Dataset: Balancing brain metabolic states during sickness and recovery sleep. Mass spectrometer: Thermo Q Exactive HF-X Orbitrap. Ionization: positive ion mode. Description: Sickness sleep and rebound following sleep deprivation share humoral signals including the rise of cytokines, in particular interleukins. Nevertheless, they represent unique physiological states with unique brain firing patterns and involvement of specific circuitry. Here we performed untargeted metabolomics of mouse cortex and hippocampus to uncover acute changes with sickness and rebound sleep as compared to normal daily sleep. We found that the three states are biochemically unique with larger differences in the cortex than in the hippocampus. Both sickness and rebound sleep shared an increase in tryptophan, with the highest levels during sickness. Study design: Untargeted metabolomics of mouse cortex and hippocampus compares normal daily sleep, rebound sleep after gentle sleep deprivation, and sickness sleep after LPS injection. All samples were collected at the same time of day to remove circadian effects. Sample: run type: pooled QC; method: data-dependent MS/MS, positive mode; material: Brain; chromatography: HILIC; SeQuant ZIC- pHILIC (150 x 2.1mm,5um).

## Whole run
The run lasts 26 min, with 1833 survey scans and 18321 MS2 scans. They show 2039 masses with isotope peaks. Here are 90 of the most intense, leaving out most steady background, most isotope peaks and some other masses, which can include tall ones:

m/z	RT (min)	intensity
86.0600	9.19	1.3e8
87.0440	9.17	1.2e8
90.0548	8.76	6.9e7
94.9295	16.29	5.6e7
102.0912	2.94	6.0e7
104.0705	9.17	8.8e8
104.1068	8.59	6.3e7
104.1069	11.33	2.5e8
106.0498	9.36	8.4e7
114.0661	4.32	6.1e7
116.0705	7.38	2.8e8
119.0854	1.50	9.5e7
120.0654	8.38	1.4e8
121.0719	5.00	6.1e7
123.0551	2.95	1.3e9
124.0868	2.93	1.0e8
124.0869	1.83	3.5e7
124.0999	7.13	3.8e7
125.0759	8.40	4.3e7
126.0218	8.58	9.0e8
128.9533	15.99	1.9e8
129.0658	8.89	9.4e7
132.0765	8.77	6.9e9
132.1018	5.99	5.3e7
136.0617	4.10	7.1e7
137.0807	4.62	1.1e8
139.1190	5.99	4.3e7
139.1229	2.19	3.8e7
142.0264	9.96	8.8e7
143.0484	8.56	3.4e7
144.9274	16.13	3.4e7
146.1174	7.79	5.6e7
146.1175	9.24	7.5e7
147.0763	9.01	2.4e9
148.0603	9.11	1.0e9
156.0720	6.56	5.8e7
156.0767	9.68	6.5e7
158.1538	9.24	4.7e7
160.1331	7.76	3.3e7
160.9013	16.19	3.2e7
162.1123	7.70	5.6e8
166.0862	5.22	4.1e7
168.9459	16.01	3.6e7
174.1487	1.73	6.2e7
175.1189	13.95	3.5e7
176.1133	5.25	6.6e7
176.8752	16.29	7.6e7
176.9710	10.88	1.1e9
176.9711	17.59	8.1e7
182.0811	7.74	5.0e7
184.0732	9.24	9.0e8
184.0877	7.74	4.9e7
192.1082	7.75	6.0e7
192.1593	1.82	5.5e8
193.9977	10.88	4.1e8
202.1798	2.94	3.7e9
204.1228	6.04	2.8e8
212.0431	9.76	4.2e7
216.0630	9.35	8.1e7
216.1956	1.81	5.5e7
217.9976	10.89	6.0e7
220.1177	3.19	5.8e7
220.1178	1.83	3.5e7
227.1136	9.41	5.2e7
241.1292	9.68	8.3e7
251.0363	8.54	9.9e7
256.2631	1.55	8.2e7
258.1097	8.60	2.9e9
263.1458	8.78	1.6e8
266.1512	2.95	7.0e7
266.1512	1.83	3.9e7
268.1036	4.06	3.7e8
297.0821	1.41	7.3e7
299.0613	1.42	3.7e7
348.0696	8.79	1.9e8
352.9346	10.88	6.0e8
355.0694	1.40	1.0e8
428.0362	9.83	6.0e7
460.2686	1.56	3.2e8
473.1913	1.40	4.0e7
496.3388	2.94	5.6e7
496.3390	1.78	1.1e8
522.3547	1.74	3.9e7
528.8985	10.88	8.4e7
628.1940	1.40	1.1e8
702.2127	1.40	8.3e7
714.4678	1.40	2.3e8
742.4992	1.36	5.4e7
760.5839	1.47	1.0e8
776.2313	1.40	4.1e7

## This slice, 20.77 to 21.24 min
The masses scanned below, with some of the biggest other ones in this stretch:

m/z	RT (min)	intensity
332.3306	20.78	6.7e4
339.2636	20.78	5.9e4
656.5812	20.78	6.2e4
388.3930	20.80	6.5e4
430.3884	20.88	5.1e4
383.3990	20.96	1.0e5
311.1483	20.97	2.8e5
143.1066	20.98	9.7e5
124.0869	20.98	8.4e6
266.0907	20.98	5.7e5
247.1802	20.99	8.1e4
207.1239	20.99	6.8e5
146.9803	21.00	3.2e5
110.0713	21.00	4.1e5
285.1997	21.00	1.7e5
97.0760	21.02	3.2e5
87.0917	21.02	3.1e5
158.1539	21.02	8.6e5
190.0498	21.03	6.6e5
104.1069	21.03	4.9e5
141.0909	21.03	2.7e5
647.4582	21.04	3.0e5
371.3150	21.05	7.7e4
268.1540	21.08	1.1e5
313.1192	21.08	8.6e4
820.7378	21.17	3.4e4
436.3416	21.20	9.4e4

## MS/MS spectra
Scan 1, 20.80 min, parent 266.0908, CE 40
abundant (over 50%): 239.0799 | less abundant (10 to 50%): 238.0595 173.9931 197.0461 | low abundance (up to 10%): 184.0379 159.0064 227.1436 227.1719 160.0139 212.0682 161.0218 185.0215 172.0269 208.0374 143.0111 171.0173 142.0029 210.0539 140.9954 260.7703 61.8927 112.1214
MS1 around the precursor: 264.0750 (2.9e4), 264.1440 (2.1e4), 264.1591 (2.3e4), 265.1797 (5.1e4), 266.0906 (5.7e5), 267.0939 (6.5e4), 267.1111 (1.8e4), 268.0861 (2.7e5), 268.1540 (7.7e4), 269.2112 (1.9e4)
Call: Neutral losses: HCN to 239.0799, C2H4 to 238.0595. No confident formula. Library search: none.

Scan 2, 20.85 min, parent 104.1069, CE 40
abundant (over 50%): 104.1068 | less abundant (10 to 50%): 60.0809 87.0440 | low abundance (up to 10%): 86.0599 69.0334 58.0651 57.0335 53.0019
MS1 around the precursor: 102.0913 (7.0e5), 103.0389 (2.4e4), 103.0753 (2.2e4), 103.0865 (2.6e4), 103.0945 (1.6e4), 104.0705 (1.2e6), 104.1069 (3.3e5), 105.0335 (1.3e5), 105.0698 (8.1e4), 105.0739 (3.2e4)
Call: C5H14NO, seen as [M]+; assigned to Choline, C[N+](C)(C)CCO. The spectrum may be mixed.

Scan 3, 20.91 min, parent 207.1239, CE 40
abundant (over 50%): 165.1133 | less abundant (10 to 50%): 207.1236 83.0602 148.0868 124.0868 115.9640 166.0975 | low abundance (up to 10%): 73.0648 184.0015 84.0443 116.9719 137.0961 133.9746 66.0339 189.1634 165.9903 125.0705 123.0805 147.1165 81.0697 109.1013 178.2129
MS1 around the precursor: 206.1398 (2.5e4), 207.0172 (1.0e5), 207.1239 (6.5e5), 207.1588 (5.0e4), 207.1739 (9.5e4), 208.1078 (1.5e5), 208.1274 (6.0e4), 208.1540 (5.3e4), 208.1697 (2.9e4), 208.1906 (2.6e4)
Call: Composition C10H15N4O+; not identified further. (p = 0.95).
Peak assignments:
- 66.0339: C4H4N+ (loss of C6H11N3O)
- 73.0648: C4H9O+ (loss of C6H6N4)
- 83.0602: C4H7N2+ (loss of C6H8N2O)
- 84.0443: C4H6NO+ (loss of C6H9N3)
- 124.0868: C6H10N3+ (loss of C4H5NO)
- 148.0868: C8H10N3+ (loss of C2H5NO)
- 165.1133: C8H13N4+ (loss of C2H2O)
- 166.0975: C8H12N3O+ (loss of C2H3N)
- 207.1236: precursor

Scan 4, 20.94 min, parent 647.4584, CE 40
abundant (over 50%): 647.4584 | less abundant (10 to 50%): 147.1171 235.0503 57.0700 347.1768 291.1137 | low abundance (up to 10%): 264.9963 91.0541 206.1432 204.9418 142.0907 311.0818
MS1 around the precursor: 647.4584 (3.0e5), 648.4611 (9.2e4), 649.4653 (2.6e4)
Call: Composition C42H64O3P+; not identified further. (p = 0.97).
Peak assignments:
- 57.0700: C4H9+
- 91.0541: C7H7+
- 147.1171: C11H15+
- 291.1137: C16H20O3P+
- 311.0818: C18H16O3P+
- 347.1768: C20H28O3P+
- 647.4584: precursor

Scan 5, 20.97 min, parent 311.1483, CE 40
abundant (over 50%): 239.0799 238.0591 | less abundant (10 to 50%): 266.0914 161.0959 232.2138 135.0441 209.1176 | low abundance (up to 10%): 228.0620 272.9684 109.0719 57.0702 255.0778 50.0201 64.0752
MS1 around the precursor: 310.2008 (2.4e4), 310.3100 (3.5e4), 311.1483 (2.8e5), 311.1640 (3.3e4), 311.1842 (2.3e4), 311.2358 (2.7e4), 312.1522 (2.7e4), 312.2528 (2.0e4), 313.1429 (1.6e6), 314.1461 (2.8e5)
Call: Neutral losses: C2H7N to 266.0914. Fragments with one fitting formula: 57.0702 C4H9+. No confident formula. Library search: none.

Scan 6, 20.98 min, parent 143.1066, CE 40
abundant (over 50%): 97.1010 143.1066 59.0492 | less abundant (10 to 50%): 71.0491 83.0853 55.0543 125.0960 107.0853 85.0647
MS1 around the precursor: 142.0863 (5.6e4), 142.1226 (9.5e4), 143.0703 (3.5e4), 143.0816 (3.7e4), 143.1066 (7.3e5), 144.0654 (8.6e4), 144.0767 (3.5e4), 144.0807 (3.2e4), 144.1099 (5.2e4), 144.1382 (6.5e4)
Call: Likely formula C8H14O2 ([M+H]+, ion C8H15O2+). (p = 0.73).
Peak assignments:
- 55.0543: C4H7+ (loss of C4H8O2)
- 59.0492: C3H7O+ (loss of C5H8O)
- 71.0491: C4H7O+ (loss of C4H8O)
- 83.0853: C6H11+ (loss of C2H4O2)
- 85.0647: C5H9O+ (loss of C3H6O)
- 97.1010: C7H13+ (loss of CH2O2)
- 107.0853: C8H11+ (loss of 2 H2O)
- 125.0960: C8H13O+ (loss of H2O)
- 143.1066: precursor

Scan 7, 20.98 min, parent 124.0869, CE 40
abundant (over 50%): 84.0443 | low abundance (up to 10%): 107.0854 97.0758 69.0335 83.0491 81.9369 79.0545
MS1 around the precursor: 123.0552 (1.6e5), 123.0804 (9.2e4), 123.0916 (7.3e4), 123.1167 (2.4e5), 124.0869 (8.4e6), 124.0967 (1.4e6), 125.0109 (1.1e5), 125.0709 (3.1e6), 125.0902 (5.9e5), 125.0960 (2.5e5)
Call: Best ion formula, uncertain: C6H10N3+. May be an in-source fragment. Much of the strong signal is not assigned to this ion.

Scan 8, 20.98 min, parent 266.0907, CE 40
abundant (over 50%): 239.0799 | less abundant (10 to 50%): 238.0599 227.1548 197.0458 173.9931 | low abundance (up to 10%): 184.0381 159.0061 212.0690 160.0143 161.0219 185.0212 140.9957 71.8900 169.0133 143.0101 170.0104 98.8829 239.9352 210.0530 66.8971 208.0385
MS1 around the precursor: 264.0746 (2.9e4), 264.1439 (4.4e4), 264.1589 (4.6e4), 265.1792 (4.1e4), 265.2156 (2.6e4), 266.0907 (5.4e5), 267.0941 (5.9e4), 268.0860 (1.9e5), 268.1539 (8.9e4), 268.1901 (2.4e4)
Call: Neutral losses: HCN to 239.0799, C2H4 to 238.0599. No confident formula. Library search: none.

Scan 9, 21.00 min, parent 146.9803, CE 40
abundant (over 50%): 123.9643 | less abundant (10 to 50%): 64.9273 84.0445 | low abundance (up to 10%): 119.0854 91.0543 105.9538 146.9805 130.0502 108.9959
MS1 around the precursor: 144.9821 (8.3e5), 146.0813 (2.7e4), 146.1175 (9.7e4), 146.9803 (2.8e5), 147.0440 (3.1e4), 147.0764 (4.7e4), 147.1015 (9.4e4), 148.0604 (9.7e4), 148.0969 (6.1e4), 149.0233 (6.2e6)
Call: Likely inorganic or metal-containing ion. (p = 0.80)

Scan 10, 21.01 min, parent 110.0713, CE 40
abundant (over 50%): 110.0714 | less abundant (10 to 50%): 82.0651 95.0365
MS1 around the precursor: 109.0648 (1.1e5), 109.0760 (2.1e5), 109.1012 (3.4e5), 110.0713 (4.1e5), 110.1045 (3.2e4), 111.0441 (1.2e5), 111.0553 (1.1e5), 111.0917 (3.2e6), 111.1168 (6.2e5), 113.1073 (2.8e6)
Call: Likely formula C5H7N3 ([M+H]+, ion C5H8N3+).

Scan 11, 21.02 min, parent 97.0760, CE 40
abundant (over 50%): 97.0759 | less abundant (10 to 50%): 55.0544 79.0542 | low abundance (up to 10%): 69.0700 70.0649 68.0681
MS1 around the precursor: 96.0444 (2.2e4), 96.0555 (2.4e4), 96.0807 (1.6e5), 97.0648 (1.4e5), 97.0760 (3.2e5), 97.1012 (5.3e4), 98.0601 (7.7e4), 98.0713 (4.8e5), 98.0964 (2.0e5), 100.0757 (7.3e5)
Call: Likely formula C5H8N2 ([M+H]+, ion C5H9N2+).

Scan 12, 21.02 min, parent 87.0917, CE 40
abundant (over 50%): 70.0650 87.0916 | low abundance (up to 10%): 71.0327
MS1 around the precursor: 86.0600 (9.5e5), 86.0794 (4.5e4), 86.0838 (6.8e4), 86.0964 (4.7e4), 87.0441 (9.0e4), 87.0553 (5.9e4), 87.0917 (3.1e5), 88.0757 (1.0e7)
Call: Composition C4H11N2+; not identified further. May be an in-source fragment. (p = 0.95).
Peak assignments:
- 70.0650: C4H8N+ (loss of NH3)
- 87.0916: precursor

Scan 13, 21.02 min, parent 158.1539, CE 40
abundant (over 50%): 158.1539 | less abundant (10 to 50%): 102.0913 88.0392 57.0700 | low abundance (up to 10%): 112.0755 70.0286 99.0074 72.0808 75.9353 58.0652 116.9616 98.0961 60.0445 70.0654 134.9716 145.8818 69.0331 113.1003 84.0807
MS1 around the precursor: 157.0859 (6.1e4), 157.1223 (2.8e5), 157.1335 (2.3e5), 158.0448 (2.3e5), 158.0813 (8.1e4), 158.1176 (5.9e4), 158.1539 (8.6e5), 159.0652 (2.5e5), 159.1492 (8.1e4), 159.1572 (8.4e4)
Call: Likely formula C9H19NO ([M+H]+, ion C9H20NO+). (p = 0.84).
Peak assignments:
- 57.0700: C4H9+ (loss of C5H11NO)
- 58.0652: C3H8N+ (loss of C6H12O)
- 60.0445: C2H6NO+ (loss of C7H14)
- 69.0331: C4H5O+
- 70.0654: C4H8N+ (loss of C5H12O)
- 72.0808: C4H10N+ (loss of C5H10O)
- 98.0961: C6H12N+ (loss of C3H8O)
- 102.0913: C5H12NO+ (loss of C4H8)
- 158.1539: precursor

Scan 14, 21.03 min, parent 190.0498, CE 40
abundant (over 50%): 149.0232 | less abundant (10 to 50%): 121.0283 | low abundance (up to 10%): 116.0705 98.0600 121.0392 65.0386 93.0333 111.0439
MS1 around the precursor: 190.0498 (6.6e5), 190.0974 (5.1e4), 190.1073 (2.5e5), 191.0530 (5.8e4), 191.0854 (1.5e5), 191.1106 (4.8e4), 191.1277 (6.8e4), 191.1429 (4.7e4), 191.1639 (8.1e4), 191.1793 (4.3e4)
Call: Composition C10H8NO3+; not identified further. (p = 0.99).
Peak assignments:
- 121.0283: C7H5O2+ (loss of C3H3NO)
- 149.0232: C8H5O3+ (loss of C2H3N)

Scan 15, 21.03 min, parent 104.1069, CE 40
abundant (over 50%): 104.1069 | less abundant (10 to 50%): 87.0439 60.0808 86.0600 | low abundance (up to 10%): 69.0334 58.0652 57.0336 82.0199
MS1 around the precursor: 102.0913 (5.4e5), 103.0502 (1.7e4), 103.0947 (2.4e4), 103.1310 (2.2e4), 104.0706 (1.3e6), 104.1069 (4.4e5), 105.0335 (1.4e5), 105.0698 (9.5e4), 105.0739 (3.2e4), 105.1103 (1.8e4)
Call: Composition C5H14NO+; not identified further. The spectrum may be mixed.

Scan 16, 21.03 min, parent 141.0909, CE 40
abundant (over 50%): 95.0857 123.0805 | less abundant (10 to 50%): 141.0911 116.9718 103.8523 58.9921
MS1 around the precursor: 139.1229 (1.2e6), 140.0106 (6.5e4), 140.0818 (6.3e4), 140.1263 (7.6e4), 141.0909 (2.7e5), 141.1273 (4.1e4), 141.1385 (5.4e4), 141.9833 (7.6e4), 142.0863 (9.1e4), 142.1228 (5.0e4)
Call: Composition C8H13O2+; not identified further. (p = 0.99).
Peak assignments:
- 95.0857: C7H11+ (loss of CH2O2)
- 123.0805: C8H11O+ (loss of H2O)
- 141.0911: precursor
Possible structures for C8H12O2 [M+H]+ (probability):
- 4,5,5-trimethyl-3-methylideneoxolan-2-one, C=C1C(=O)OC(C)(C)C1C, p=0.06
- 1,3-dimethyl-2-oxocyclopentane-1-carbaldehyde, CC1CCC(C)(C=O)C1=O, p=0.04
- something else, p=0.90

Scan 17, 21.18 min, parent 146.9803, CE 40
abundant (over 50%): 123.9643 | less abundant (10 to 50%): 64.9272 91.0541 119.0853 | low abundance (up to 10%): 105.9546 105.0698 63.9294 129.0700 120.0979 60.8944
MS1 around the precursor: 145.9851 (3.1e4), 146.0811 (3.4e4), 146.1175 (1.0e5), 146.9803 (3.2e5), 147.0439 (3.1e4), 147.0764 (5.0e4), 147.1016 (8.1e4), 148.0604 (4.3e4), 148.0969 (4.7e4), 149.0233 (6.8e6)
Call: Likely inorganic or metal-containing ion. (p = 0.80)

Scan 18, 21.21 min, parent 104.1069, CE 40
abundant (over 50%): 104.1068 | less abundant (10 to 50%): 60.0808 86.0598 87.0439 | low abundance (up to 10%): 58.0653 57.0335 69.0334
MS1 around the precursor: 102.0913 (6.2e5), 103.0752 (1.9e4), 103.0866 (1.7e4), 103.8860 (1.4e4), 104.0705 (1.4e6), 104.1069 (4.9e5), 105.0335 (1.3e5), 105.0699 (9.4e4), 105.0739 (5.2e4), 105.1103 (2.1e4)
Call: Tentatively Choline, C[N+](C)(C)CCO (C5H14NO, [M]+). The spectrum may be mixed.

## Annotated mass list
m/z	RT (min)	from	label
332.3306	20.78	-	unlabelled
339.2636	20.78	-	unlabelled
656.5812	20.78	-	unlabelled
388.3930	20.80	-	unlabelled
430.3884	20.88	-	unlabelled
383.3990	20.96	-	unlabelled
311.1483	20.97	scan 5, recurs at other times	unlabelled (perhaps background, or a peak's tail)
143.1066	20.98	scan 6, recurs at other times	probably C8H14O2 [M+H]+ (perhaps background, or a peak's tail)
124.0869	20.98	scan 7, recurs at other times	tentatively C6H10N3+ (the spectrum may be mixed) (perhaps background, or a peak's tail)
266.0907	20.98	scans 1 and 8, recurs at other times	unlabelled (perhaps background, or a peak's tail)
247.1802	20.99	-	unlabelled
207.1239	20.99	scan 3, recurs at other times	C10H15N4O+ (perhaps background, or a peak's tail)
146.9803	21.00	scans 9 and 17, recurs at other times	probably an inorganic or metal-containing ion (perhaps background, or a peak's tail)
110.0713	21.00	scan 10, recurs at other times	probably C5H7N3 [M+H]+ (perhaps background, or a peak's tail)
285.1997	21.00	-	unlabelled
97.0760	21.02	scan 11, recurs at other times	probably C5H8N2 [M+H]+ (perhaps background, or a peak's tail)
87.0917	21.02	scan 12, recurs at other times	probably C4H11N2+ (perhaps background, or a peak's tail)
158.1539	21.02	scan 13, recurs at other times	probably C9H19NO [M+H]+ (perhaps background, or a peak's tail)
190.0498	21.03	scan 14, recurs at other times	C10H8NO3+ (perhaps background, or a peak's tail)
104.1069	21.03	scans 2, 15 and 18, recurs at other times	likely Choline, C5H14NO [M]+ (the spectrum may be mixed) (perhaps background, or a peak's tail)
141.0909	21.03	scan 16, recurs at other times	C8H13O2+ (perhaps background, or a peak's tail)
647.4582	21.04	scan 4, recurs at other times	C42H64O3P+ (perhaps background, or a peak's tail)
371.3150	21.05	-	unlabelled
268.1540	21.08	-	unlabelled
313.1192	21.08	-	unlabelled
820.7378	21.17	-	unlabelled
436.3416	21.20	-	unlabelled